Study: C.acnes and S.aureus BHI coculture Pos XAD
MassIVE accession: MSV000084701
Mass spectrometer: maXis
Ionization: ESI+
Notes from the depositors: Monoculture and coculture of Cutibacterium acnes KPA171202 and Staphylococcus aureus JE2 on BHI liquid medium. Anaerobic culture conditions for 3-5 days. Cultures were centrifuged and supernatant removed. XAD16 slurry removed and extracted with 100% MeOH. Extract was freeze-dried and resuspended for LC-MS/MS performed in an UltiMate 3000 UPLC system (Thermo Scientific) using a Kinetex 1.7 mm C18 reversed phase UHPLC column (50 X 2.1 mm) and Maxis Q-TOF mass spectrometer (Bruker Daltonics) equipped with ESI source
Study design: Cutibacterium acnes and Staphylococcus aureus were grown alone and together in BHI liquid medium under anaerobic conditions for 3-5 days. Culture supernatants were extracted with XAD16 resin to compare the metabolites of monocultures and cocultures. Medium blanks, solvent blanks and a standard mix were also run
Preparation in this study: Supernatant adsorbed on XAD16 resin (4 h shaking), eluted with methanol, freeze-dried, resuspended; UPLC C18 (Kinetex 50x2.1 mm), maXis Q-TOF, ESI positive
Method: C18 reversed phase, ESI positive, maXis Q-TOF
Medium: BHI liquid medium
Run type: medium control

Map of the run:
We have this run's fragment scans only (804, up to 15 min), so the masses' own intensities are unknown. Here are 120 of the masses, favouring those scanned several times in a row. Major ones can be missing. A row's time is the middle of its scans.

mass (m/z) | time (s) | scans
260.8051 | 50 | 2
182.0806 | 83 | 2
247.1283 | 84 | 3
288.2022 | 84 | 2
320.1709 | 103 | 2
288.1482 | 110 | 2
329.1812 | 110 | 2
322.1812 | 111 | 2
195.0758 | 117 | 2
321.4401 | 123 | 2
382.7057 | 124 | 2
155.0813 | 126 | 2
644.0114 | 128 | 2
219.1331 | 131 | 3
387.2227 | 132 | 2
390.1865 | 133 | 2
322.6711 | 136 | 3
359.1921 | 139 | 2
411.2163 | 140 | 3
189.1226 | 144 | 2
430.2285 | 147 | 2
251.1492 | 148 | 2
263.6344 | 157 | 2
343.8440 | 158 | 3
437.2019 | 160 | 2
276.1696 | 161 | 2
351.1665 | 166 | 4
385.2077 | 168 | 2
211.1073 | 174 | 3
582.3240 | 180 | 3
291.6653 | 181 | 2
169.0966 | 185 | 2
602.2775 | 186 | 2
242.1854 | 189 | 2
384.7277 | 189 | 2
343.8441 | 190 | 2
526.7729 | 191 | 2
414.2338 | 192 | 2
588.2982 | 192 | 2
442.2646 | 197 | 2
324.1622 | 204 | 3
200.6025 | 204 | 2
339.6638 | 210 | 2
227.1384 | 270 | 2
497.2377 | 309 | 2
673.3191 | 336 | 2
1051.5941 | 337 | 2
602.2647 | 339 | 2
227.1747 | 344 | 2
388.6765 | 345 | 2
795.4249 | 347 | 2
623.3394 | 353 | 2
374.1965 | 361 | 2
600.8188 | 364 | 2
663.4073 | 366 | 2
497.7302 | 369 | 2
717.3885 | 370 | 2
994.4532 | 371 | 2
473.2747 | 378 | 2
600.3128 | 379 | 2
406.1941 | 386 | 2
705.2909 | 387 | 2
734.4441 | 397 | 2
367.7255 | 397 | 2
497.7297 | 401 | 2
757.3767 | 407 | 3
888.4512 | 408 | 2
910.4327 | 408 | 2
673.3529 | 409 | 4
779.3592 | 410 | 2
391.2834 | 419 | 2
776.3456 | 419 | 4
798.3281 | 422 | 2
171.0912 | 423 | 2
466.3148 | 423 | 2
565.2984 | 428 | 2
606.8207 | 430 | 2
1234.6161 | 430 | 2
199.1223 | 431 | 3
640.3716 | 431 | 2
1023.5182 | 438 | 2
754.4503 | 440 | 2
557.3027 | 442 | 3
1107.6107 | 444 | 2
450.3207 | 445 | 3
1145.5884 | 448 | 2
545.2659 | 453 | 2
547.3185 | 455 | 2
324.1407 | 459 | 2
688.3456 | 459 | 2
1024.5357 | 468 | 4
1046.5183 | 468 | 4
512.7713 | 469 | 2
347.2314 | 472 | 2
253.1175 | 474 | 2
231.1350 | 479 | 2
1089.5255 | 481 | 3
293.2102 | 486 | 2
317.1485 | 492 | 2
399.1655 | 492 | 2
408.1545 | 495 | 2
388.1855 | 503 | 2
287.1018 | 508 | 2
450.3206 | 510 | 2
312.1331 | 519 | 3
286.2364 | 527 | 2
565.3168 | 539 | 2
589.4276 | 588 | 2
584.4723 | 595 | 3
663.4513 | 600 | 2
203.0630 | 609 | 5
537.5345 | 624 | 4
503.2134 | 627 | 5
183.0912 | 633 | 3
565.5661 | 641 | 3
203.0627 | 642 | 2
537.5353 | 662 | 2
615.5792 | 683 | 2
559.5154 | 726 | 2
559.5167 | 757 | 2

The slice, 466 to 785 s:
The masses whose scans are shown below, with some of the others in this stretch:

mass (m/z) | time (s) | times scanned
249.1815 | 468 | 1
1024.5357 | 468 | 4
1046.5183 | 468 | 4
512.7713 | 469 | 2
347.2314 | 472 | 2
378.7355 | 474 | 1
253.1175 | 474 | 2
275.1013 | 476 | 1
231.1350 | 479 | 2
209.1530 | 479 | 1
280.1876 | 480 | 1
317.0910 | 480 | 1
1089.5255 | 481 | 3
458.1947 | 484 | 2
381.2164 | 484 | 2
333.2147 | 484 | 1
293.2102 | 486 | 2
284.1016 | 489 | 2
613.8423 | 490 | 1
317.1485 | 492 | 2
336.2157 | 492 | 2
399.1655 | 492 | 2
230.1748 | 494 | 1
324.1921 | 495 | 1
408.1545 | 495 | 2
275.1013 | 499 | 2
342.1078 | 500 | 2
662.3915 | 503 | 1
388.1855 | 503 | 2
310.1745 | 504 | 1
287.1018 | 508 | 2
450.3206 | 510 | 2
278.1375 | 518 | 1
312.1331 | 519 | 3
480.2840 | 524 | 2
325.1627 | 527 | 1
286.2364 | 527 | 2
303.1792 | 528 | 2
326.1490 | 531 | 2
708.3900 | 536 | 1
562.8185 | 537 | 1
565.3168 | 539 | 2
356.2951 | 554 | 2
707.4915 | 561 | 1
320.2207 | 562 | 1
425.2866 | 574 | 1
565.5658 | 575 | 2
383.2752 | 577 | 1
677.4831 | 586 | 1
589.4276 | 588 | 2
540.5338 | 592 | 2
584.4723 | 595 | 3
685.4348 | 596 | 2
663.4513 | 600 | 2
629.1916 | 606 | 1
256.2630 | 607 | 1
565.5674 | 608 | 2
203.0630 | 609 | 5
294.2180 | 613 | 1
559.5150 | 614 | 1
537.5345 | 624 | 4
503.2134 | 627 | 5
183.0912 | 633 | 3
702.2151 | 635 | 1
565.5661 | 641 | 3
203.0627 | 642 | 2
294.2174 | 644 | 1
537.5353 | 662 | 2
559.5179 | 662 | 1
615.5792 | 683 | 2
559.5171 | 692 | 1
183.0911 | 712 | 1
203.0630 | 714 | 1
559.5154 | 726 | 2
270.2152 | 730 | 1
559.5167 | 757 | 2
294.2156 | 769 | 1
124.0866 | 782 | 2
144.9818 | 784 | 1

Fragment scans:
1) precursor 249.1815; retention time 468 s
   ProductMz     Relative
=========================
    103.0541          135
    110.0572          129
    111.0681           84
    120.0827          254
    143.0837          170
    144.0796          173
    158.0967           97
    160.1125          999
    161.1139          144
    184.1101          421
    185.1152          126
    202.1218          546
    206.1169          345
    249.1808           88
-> Unassigned.

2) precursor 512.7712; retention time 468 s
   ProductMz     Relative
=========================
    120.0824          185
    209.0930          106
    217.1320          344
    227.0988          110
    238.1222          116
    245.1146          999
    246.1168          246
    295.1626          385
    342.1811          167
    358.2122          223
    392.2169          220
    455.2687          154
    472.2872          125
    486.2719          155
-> No annotation.

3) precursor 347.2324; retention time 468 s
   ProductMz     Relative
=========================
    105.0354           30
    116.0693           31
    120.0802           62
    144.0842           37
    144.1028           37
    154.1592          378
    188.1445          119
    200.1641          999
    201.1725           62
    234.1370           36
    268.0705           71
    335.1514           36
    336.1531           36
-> C20H31N2O3+; most likely C20H30N2O3 as [M+H]+. No structure assigned. This scan alone may not settle the call. Confidence 0.87.
Annotated peaks:
- 200.1641: C11H22NO2+
- 154.1592: C10H20N+
- 120.0802: C8H10N+

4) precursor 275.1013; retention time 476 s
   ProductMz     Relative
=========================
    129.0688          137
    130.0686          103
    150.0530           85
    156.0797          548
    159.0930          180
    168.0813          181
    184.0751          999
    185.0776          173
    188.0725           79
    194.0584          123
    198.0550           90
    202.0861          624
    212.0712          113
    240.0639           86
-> Tentative formulas, best first: C14H15N2O4+ 0.52. Top candidate: [M+H]+ of C14H14N2O4. If C14H15N2O4+: assigned ions: 240.0639 C14H10NO3+, 212.0712 C13H10NO2+, 202.0861 C12H12NO2+, 198.0550 C12H8NO2+, 194.0584 C13H8NO+, 184.0751 C12H10NO+, 168.0813 C12H10N+, 156.0797 C11H10N+, 129.0688 C10H9+.

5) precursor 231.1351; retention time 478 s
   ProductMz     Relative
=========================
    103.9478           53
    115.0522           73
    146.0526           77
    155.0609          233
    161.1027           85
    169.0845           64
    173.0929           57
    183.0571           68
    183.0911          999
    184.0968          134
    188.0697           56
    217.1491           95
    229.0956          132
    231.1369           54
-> The ion is C13H20NaO2+. This ion alone may not settle the call. Some main peaks are unassigned, so the spectrum may be mixed.

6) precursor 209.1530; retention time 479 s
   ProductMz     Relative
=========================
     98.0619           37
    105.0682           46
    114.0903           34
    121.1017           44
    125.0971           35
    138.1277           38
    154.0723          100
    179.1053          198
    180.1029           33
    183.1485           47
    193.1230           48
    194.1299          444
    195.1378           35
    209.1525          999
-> C13H21O2+; most likely C13H20O2 as [M+H]+. No structure assigned. This scan alone may not settle the call. Confidence 0.81.
Annotated peaks:
- 209.1525: C13H21O2+ (precursor)
- 195.1378: C12H19O2+ (CH2 lost)
- 194.1299: C12H18O2+•
- 179.1053: C11H15O2+ (C2H6 lost)
- 121.1017: C9H13+ (C4H8O2 lost)

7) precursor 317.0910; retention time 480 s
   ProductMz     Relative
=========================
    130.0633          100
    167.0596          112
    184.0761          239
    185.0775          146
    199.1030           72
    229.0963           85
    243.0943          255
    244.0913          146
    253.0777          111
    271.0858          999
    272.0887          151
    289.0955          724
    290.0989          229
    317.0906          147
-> C19H13N2O3+; most likely C19H12N2O3 as [M+H]+. No structure assigned. Confidence 0.76.
Annotated peaks:
- 317.0906: C19H13N2O3+ (precursor)
- 289.0955: C18H13N2O2+ (CO lost)
- 271.0858: C18H11N2O+ (CH2O2 lost)
- 167.0596: C11H7N2+

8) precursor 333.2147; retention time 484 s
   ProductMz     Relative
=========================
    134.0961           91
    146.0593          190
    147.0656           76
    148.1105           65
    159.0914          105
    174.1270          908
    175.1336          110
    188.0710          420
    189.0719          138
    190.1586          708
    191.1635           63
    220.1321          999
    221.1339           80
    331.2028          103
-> Tentative formulas, best first: C19H29N2O3+ 0.15. Fragments with one fitting formula: 174.1270 C12H16N+, 134.0961 C9H12N+.

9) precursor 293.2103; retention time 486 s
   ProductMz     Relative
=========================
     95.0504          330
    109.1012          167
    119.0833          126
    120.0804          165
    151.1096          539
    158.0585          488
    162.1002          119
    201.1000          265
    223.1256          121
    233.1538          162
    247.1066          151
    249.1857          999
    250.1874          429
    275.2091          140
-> Fragments with one fitting formula: 109.1012 C8H13+.

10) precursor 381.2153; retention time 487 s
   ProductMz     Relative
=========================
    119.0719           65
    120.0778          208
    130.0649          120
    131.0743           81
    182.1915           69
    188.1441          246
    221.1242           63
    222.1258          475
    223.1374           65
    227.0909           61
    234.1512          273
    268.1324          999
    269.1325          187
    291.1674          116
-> Tentative composition C23H29N2O3+. This scan alone may not settle the call. Confidence 0.74.
Annotated peaks:
- 269.1325: C21H17+
- 268.1324: C17H18NO2+
- 222.1258: C16H16N+
- 130.0649: C9H8N+

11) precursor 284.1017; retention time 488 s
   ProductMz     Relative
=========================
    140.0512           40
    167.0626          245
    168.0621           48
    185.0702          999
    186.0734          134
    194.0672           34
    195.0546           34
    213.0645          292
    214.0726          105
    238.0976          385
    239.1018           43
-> C15H14N3O3+; most likely C15H13N3O3 as [M+H]+. No structure assigned. Confidence 0.98. Class: Indoles and derivatives.
Ranked candidates for C15H13N3O3 [M+H]+:
- 2-(9H-pyrido[3,4-b]indole-3-carbonylamino)propanoic acid, CC(NC(=O)c1cc2c(cn1)[nH]c1ccccc12)C(=O)O, p=0.51
- CC(NC(=O)c1nccc2c1[nH]c1ccccc12)C(=O)O (in silico), p=0.08
- other, p=0.41
Annotated peaks:
- 238.0976: C14H12N3O+ (CH2O2 lost)
- 214.0726: C12H10N2O2+•
- 213.0645: C12H9N2O2+ (C3H5NO lost)
- 185.0702: C11H9N2O+ (C4H5NO2 lost)

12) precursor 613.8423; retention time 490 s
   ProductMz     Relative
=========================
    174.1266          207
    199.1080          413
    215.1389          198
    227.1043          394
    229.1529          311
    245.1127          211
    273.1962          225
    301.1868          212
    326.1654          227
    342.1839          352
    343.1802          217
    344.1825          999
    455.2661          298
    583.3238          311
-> Fragments with one fitting formula: 174.1266 C12H16N+.

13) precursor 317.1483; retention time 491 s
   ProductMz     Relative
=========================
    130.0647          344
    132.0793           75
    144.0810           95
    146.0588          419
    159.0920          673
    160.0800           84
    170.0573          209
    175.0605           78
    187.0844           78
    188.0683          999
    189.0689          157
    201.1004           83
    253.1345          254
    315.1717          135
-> C17H21N2O4+; most likely C17H20N2O4 as [M+H]+. No structure assigned. Confidence 0.89.
Ranked candidates for C17H20N2O4 [M+H]+:
- 3-(1H-indol-3-yl)-2-(oxane-3-carbonylamino)propanoic acid, O=C(NC(Cc1c[nH]c2ccccc12)C(=O)O)C1CCCOC1, p=0.04
- CC1CCC(C(=O)NC(Cc2c[nH]c3ccccc23)C(=O)O)O1, p=0.04
- 3-(1H-indol-3-yl)-2-(oxane-4-carbonylamino)propanoic acid, O=C(NC(Cc1c[nH]c2ccccc12)C(=O)O)C1CCOCC1, p=0.04
- other, p=0.88
Annotated peaks:
- 201.1004: C12H13N2O+
- 170.0573: C8H10O4+•
- 159.0920: C10H11N2+
- 146.0588: C9H8NO+
- 144.0810: C10H10N+
- 132.0793: C9H10N+
- 130.0647: C9H8N+

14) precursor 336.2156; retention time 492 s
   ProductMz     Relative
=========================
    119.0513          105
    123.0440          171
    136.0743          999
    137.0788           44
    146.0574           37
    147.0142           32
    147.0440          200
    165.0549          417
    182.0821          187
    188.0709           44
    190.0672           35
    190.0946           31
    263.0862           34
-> [M+H]+ of C19H29NO4; a weak lead is C10:0 N-Acyl Tyrosine, CCCCCCCCCC(=O)NC(Cc1ccc(O)cc1)C(=O)O or something close to it. This scan alone may not settle the call. Confidence 0.69.
Ranked candidates for C19H29NO4 [M+H]+:
- C10:0 N-Acyl Tyrosine, CCCCCCCCCC(=O)NC(Cc1ccc(O)cc1)C(=O)O, p=0.39
- other, p=0.61
Annotated peaks:
- 165.0549: C9H9O3+
- 147.0440: C9H7O2+
- 136.0743: C8H10NO+
- 123.0440: C7H7O2+

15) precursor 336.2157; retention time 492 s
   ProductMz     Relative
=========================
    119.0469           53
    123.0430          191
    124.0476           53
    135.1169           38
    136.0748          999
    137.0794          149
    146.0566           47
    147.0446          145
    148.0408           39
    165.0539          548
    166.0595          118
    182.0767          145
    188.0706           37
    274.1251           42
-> Formula C19H29NO4, ion [M+H]+. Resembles C10:0 N-Acyl Tyrosine (CCCCCCCCCC(=O)NC(Cc1ccc(O)cc1)C(=O)O) but not peak for peak; possibly an isomer.
Annotated peaks:
- 165.0539: C9H9O3+
- 147.0446: C9H7O2+
- 136.0748: C8H10NO+
- 123.0430: C7H7O2+

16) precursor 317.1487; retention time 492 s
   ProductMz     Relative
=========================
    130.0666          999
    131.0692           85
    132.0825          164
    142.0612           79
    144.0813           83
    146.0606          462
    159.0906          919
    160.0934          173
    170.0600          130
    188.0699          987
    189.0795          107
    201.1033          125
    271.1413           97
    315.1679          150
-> C17H21N2O4+; most likely C17H20N2O4 as [M+H]+. No structure assigned.

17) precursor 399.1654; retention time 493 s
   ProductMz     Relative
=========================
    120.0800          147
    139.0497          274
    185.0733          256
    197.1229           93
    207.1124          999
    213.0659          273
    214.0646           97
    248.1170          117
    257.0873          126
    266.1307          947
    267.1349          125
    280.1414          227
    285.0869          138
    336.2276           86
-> C20H23N4O5+; most likely C20H22N4O5 as [M+H]+. No structure assigned. This scan alone may not settle the call. Confidence 0.91.
Ranked candidates for C20H22N4O5 [M+H]+:
- CC(C)C(NC(=O)c1cc2c(cn1)[nH]c1ccccc12)C(=O)NC(CO)C(=O)O (in silico), p=0.18
- other, p=0.82
Annotated peaks:
- 285.0869: C15H13N2O4+
- 280.1414: C14H20N2O4+•
- 266.1307: C18H18O2+•
- 257.0873: C9H13N4O5+
- 248.1170: C16H14N3+
- 213.0659: C12H9N2O2+
- 207.1124: C11H15N2O2+
- 139.0497: C6H7N2O2+
- 120.0800: C8H10N+

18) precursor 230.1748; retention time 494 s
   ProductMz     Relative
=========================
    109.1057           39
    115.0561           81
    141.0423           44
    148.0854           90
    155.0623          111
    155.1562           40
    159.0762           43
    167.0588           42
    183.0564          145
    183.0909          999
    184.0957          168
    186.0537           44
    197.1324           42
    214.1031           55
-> Tentative composition C12H24NO3+. Some main peaks are unassigned, so the spectrum may be mixed.

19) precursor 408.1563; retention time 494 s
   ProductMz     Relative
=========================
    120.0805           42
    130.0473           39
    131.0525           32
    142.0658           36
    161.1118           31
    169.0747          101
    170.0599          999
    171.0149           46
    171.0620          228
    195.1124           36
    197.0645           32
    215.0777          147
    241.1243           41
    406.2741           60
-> C22H22N3O5+; most likely C22H21N3O5 as [M+H]+. No structure assigned. Confidence 0.76.
Annotated peaks:
- 215.0777: C9H13NO5+•
- 170.0599: C11H8NO+
- 169.0747: C11H9N2+
- 120.0805: C8H10N+

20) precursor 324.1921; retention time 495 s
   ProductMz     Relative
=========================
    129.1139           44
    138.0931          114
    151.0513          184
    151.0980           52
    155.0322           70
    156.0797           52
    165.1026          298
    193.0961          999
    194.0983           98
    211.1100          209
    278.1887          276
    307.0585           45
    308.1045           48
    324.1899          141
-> C16H26N3O4+; most likely C16H25N3O4 as [M+H]+. No structure assigned. This scan alone may not settle the call. Confidence 0.76.
Annotated peaks:
- 324.1899: C16H26N3O4+ (precursor)
- 193.0961: C10H13N2O2+
- 165.1026: C9H13N2O+
- 156.0797: C11H10N+

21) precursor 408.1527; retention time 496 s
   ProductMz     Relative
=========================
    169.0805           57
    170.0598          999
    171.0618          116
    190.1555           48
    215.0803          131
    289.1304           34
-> C22H22N3O5+; most likely C22H21N3O5 as [M+H]+. No structure assigned. Confidence 0.78.
Annotated peaks:
- 215.0803: C12H11N2O2+
- 170.0598: C11H8NO+
- 169.0805: C4H13N2O5+

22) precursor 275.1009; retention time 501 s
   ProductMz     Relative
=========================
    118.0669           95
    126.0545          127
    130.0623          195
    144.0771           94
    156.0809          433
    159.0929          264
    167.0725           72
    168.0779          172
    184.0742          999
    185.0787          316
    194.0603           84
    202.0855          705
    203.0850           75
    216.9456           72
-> Tentative formulas, best first: C14H15N2O4+ 0.65. Top candidate: [M+H]+ of C14H14N2O4. If C14H15N2O4+: peaks explained: 202.0855 C12H12NO2+, 194.0603 C13H8NO+, 156.0809 C11H10N+, 126.0545 C6H8NO2+.

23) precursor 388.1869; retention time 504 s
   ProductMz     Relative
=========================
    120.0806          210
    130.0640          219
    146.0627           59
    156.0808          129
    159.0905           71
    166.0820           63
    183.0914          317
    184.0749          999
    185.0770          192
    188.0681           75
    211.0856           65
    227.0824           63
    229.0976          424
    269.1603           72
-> Fragments with one fitting formula: 159.0905 C10H11N2+, 156.0808 C11H10N+, 130.0640 C9H8N+, 120.0806 C8H10N+. Possible markers: 130.0640 (indole methylene), 120.0806 (phenylalanine immonium).

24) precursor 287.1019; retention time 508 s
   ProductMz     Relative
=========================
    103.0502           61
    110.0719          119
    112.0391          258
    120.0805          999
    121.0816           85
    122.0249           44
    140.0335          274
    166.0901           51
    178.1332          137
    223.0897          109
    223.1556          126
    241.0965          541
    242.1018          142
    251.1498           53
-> Tentatively O=C(NC(Cc1ccccc1)C(=O)O)c1ncccc1O (C15H14N2O4, [M+H]+). Confidence 0.57.
Ranked candidates for C15H14N2O4 [M+H]+:
- O=C(NC(Cc1ccccc1)C(=O)O)c1ncccc1O, p=0.57
- other, p=0.43
Annotated peaks:
- 241.0965: C14H13N2O2+ (CH2O2 lost)
- 140.0335: C6H6NO3+
- 120.0805: C8H10N+
- 112.0391: C5H6NO2+
- 103.0502: C3H7N2O2+

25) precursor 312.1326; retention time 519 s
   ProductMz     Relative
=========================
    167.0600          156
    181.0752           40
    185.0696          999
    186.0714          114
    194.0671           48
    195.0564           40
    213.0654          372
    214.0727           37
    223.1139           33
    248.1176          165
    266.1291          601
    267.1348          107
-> Tentatively CC(C)C(NC(=O)c1cc2c(cn1)[nH]c1ccccc12)C(=O)O (C17H17N3O3, [M+H]+). Confidence 0.57.
Ranked candidates for C17H17N3O3 [M+H]+:
- CC(C)C(NC(=O)c1cc2c(cn1)[nH]c1ccccc12)C(=O)O, p=0.57
- CC(C)C(NC(=O)c1nccc2c1[nH]c1ccccc12)C(=O)O (in silico), p=0.05
- other, p=0.38
Annotated peaks:
- 266.1291: C16H16N3O+ (CH2O2 lost)
- 248.1176: C16H14N3+ (CH2O2 + H2O lost)
- 213.0654: C12H9N2O2+ (C5H9NO lost)
- 185.0696: C11H9N2O+
- 167.0600: C11H7N2+

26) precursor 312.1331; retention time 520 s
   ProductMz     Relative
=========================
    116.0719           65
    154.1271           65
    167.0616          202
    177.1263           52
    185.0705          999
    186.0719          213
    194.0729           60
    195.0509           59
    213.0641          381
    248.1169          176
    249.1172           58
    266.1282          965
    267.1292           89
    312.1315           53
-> Tentatively CC(C)C(NC(=O)c1cc2c(cn1)[nH]c1ccccc12)C(=O)O (C17H17N3O3, [M+H]+). Confidence 0.56.
Ranked candidates for C17H17N3O3 [M+H]+:
- CC(C)C(NC(=O)c1cc2c(cn1)[nH]c1ccccc12)C(=O)O, p=0.56
- CC(C)C(NC(=O)c1nccc2c1[nH]c1ccccc12)C(=O)O (in silico), p=0.05
- other, p=0.39
Annotated peaks:
- 312.1315: C17H18N3O3+ (precursor)
- 266.1282: C16H16N3O+ (CH2O2 lost)
- 248.1169: C16H14N3+ (CH2O2 + H2O lost)
- 213.0641: C12H9N2O2+ (C5H9NO lost)
- 185.0705: C11H9N2O+

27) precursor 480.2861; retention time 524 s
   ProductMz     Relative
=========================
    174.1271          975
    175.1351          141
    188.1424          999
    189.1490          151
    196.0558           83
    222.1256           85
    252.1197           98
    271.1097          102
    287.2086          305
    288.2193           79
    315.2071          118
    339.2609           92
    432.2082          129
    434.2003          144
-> C28H38N3O4+; most likely C28H37N3O4 as [M+H]+. No structure assigned. This scan alone may not settle the call. Confidence 0.76.
Annotated peaks:
- 315.2071: C19H27N2O2+
- 222.1256: C16H16N+
- 189.1490: C10H21O3+
- 188.1424: C13H18N+
- 175.1351: C12H17N+•
- 174.1271: C12H16N+

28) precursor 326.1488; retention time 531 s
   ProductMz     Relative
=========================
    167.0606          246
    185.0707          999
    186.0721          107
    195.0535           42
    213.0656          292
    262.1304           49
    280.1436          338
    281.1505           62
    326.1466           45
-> [M+H]+ of C18H19N3O3; a weak lead is CC(C)CC(NC(=O)c1cc2c(cn1)[nH]c1ccccc12)C(=O)O or something close to it. Confidence 0.52.
Annotated peaks:
- 326.1466: C18H20N3O3+ (precursor)
- 280.1436: C17H18N3O+ (CH2O2 lost)
- 213.0656: C12H9N2O2+
- 195.0535: C12H7N2O+
- 185.0707: C11H9N2O+
- 167.0606: C11H7N2+

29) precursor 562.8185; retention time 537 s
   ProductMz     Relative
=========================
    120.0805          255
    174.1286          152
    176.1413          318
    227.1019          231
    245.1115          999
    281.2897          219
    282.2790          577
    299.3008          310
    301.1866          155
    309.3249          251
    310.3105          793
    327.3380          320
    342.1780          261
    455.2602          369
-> Fragments with one fitting formula: 120.0805 C8H10N+. Possible markers: 120.0805 (phenylalanine immonium).

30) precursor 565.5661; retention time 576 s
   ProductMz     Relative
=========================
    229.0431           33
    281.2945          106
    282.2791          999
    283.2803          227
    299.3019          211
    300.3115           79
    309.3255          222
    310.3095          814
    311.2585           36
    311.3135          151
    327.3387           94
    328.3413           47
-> Likely N-[2-(hexadecanoylamino)ethyl]octadecanamide, CCCCCCCCCCCCCCCCCC(=O)NCCNC(=O)CCCCCCCCCCCCCCC or a close isomer (C36H72N2O2, [M+H]+). Confidence 0.72.
Annotated peaks:
- 310.3095: C20H40NO+
- 309.3255: C20H41N2+
- 282.2791: C18H36NO+
- 281.2945: C18H37N2+

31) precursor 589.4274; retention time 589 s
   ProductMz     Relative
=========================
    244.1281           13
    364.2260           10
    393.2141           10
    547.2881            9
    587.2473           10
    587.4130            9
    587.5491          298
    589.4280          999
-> Tentative composition C30H62NaO9+. This ion alone may not settle the call.

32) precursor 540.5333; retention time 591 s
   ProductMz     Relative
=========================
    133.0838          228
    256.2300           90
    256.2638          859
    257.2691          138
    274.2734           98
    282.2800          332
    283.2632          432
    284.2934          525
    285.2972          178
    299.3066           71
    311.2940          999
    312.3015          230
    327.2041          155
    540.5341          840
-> The ion is C34H70NO3+. Confidence 0.99.
Annotated peaks:
- 540.5341: C34H70NO3+ (precursor)
- 311.2940: C20H39O2+
- 284.2934: C18H38NO+
- 283.2632: C18H35O2+
- 282.2800: C18H36NO+
- 274.2734: C16H36NO2+
- 256.2638: C16H34NO+

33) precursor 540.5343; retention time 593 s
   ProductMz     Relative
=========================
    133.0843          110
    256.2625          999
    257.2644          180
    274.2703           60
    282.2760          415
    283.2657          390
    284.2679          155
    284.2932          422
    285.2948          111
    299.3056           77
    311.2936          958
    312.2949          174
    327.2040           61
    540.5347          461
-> Tentative composition C34H70NO3+. This scan alone may not settle the call. Confidence 0.86.
Annotated peaks:
- 311.2936: C20H39O2+
- 284.2932: C18H38NO+
- 256.2625: C16H34NO+

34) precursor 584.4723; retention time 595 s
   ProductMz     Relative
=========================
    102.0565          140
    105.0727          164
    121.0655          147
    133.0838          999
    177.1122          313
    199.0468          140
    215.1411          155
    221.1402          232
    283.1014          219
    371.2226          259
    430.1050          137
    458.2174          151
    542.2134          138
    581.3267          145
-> Tentative composition C30H66NO9+. This scan alone may not settle the call. Some main peaks are unassigned, so the spectrum may be mixed.

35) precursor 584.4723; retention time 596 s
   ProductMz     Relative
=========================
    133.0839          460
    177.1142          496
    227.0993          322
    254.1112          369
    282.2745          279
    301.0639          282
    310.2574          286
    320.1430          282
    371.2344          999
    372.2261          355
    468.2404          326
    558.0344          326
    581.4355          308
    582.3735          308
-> Tentative composition C30H66NO9+. Some main peaks are unassigned, so the spectrum may be mixed.

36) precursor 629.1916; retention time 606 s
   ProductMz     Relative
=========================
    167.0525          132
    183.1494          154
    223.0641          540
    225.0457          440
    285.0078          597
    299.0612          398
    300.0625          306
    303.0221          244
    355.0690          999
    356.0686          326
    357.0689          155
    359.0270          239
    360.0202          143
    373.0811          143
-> Reads as siloxane background ion. Confidence 0.95.

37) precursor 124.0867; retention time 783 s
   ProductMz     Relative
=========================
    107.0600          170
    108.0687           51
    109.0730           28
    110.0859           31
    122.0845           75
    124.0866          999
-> C6H10N3+; most likely C6H9N3 as [M+H]+. No structure assigned. Confidence 0.97.
Ranked candidates for C6H9N3 [M+H]+:
- benzene-1,3,5-triamine, Nc1cc(N)cc(N)c1, p=0.27
- benzene-1,2,4-triamine, Nc1ccc(N)c(N)c1, p=0.18
- benzene-1,2,3-triamine, Nc1cccc(N)c1N, p=0.07
- other, p=0.48
Annotated peaks:
- 108.0687: C6H8N2+•
- 107.0600: C6H7N2+ (NH3 lost)

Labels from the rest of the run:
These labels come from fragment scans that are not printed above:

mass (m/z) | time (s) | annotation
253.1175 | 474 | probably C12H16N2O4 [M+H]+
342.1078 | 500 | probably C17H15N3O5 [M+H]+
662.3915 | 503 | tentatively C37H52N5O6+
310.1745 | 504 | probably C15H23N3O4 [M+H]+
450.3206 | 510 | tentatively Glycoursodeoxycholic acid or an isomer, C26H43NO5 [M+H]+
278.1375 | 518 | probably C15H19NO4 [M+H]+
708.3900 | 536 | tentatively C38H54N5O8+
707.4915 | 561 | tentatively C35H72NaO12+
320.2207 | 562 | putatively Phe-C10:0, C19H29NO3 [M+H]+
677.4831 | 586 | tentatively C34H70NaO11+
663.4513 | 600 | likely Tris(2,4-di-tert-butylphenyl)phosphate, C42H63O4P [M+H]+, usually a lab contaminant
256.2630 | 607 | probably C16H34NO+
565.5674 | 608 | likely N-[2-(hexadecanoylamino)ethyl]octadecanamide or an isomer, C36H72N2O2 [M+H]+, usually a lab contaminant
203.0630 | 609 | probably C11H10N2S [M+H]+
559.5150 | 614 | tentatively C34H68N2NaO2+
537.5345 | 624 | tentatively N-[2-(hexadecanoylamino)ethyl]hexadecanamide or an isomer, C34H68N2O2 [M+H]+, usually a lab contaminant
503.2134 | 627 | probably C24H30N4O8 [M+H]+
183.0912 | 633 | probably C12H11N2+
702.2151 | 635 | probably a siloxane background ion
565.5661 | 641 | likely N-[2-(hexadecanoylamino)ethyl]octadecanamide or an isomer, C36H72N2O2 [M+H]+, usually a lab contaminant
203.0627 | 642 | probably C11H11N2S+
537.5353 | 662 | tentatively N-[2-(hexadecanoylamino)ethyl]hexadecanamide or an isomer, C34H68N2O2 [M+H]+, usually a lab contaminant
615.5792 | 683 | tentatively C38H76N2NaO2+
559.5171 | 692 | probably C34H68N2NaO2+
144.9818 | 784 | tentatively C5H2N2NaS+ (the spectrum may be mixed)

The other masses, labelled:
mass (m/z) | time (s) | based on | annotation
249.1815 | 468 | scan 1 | unlabelled
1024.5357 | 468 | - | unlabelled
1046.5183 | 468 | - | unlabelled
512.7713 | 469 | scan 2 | unlabelled
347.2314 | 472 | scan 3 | probably C20H30N2O3 [M+H]+
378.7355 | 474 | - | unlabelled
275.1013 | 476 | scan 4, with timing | probably [M+Na]+ of the molecule that gives 253.1175 (C12H16N2O4)
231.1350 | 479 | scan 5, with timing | probably [M+Na]+ of the molecule that gives 209.1530 (C13H20O2)
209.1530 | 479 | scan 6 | probably C13H20O2 [M+H]+
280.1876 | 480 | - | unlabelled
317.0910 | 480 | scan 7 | probably C19H12N2O3 [M+H]+
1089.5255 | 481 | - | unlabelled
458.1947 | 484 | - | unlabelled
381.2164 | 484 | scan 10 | tentatively C23H29N2O3+
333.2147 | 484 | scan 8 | unlabelled
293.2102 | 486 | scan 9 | unlabelled
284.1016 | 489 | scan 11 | probably C15H13N3O3 [M+H]+
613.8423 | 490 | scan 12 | unlabelled
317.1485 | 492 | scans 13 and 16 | probably C17H20N2O4 [M+H]+
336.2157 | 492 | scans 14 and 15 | tentatively C10:0 N-Acyl Tyrosine or an isomer, C19H29NO4 [M+H]+
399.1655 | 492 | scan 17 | probably C20H22N4O5 [M+H]+
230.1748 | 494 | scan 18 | tentatively C12H24NO3+ (the spectrum may be mixed)
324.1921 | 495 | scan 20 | probably C16H25N3O4 [M+H]+
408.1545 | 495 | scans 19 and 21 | probably C22H21N3O5 [M+H]+
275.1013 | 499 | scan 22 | unlabelled
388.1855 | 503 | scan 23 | unlabelled
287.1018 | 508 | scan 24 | tentatively O=C(NC(Cc1ccccc1)C(=O)O)c1ncccc1O, C15H14N2O4 [M+H]+
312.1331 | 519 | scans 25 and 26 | tentatively CC(C)C(NC(=O)c1cc2c(cn1)[nH]c1ccccc12)C(=O)O, C17H17N3O3 [M+H]+
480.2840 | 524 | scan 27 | probably C28H37N3O4 [M+H]+
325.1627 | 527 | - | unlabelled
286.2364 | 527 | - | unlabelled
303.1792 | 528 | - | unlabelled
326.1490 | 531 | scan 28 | tentatively CC(C)CC(NC(=O)c1cc2c(cn1)[nH]c1ccccc12)C(=O)O or an isomer, C18H19N3O3 [M+H]+
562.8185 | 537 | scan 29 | unlabelled
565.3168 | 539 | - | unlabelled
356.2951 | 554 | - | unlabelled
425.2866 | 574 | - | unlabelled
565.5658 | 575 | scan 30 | likely N-[2-(hexadecanoylamino)ethyl]octadecanamide or an isomer, C36H72N2O2 [M+H]+, usually a lab contaminant
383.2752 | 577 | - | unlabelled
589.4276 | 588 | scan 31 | tentatively C30H62NaO9+
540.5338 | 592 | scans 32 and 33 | C34H70NO3+
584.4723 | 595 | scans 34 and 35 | tentatively C30H66NO9+ (the spectrum may be mixed)
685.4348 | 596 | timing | probably [M+Na]+ of the molecule that gives 663.4513 (likely Tris(2,4-di-tert-butylphenyl)phosphate), usually a lab contaminant
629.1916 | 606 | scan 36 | probably a siloxane background ion
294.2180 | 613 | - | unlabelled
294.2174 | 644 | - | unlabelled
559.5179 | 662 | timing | probably [M+Na]+ of the molecule that gives 537.5353 (tentatively N-[2-(hexadecanoylamino)ethyl]hexadecanamide or an isomer), usually a lab contaminant
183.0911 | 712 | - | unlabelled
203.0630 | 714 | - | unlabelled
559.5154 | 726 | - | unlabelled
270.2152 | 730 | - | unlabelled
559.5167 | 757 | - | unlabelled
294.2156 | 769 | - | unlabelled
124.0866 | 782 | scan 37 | probably C6H9N3 [M+H]+

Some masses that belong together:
- At 474 s, 2 masses probably come from one molecule, C12H16N2O4: 253.1175 [M+H]+ and 275.1013 [M+Na]+.
- At 479 s, 2 masses probably come from one molecule, C13H20O2: 209.1530 [M+H]+ and 231.1350 [M+Na]+.
- At 600 s, 2 masses probably come from one molecule, likely Tris(2,4-di-tert-butylphenyl)phosphate (C42H63O4P), usually a lab contaminant: 663.4513 [M+H]+ and 685.4348 [M+Na]+.
- At 662 s, 2 masses probably come from one molecule, tentatively N-[2-(hexadecanoylamino)ethyl]hexadecanamide or an isomer (C34H68N2O2), usually a lab contaminant: 537.5353 [M+H]+ and 559.5179 [M+Na]+.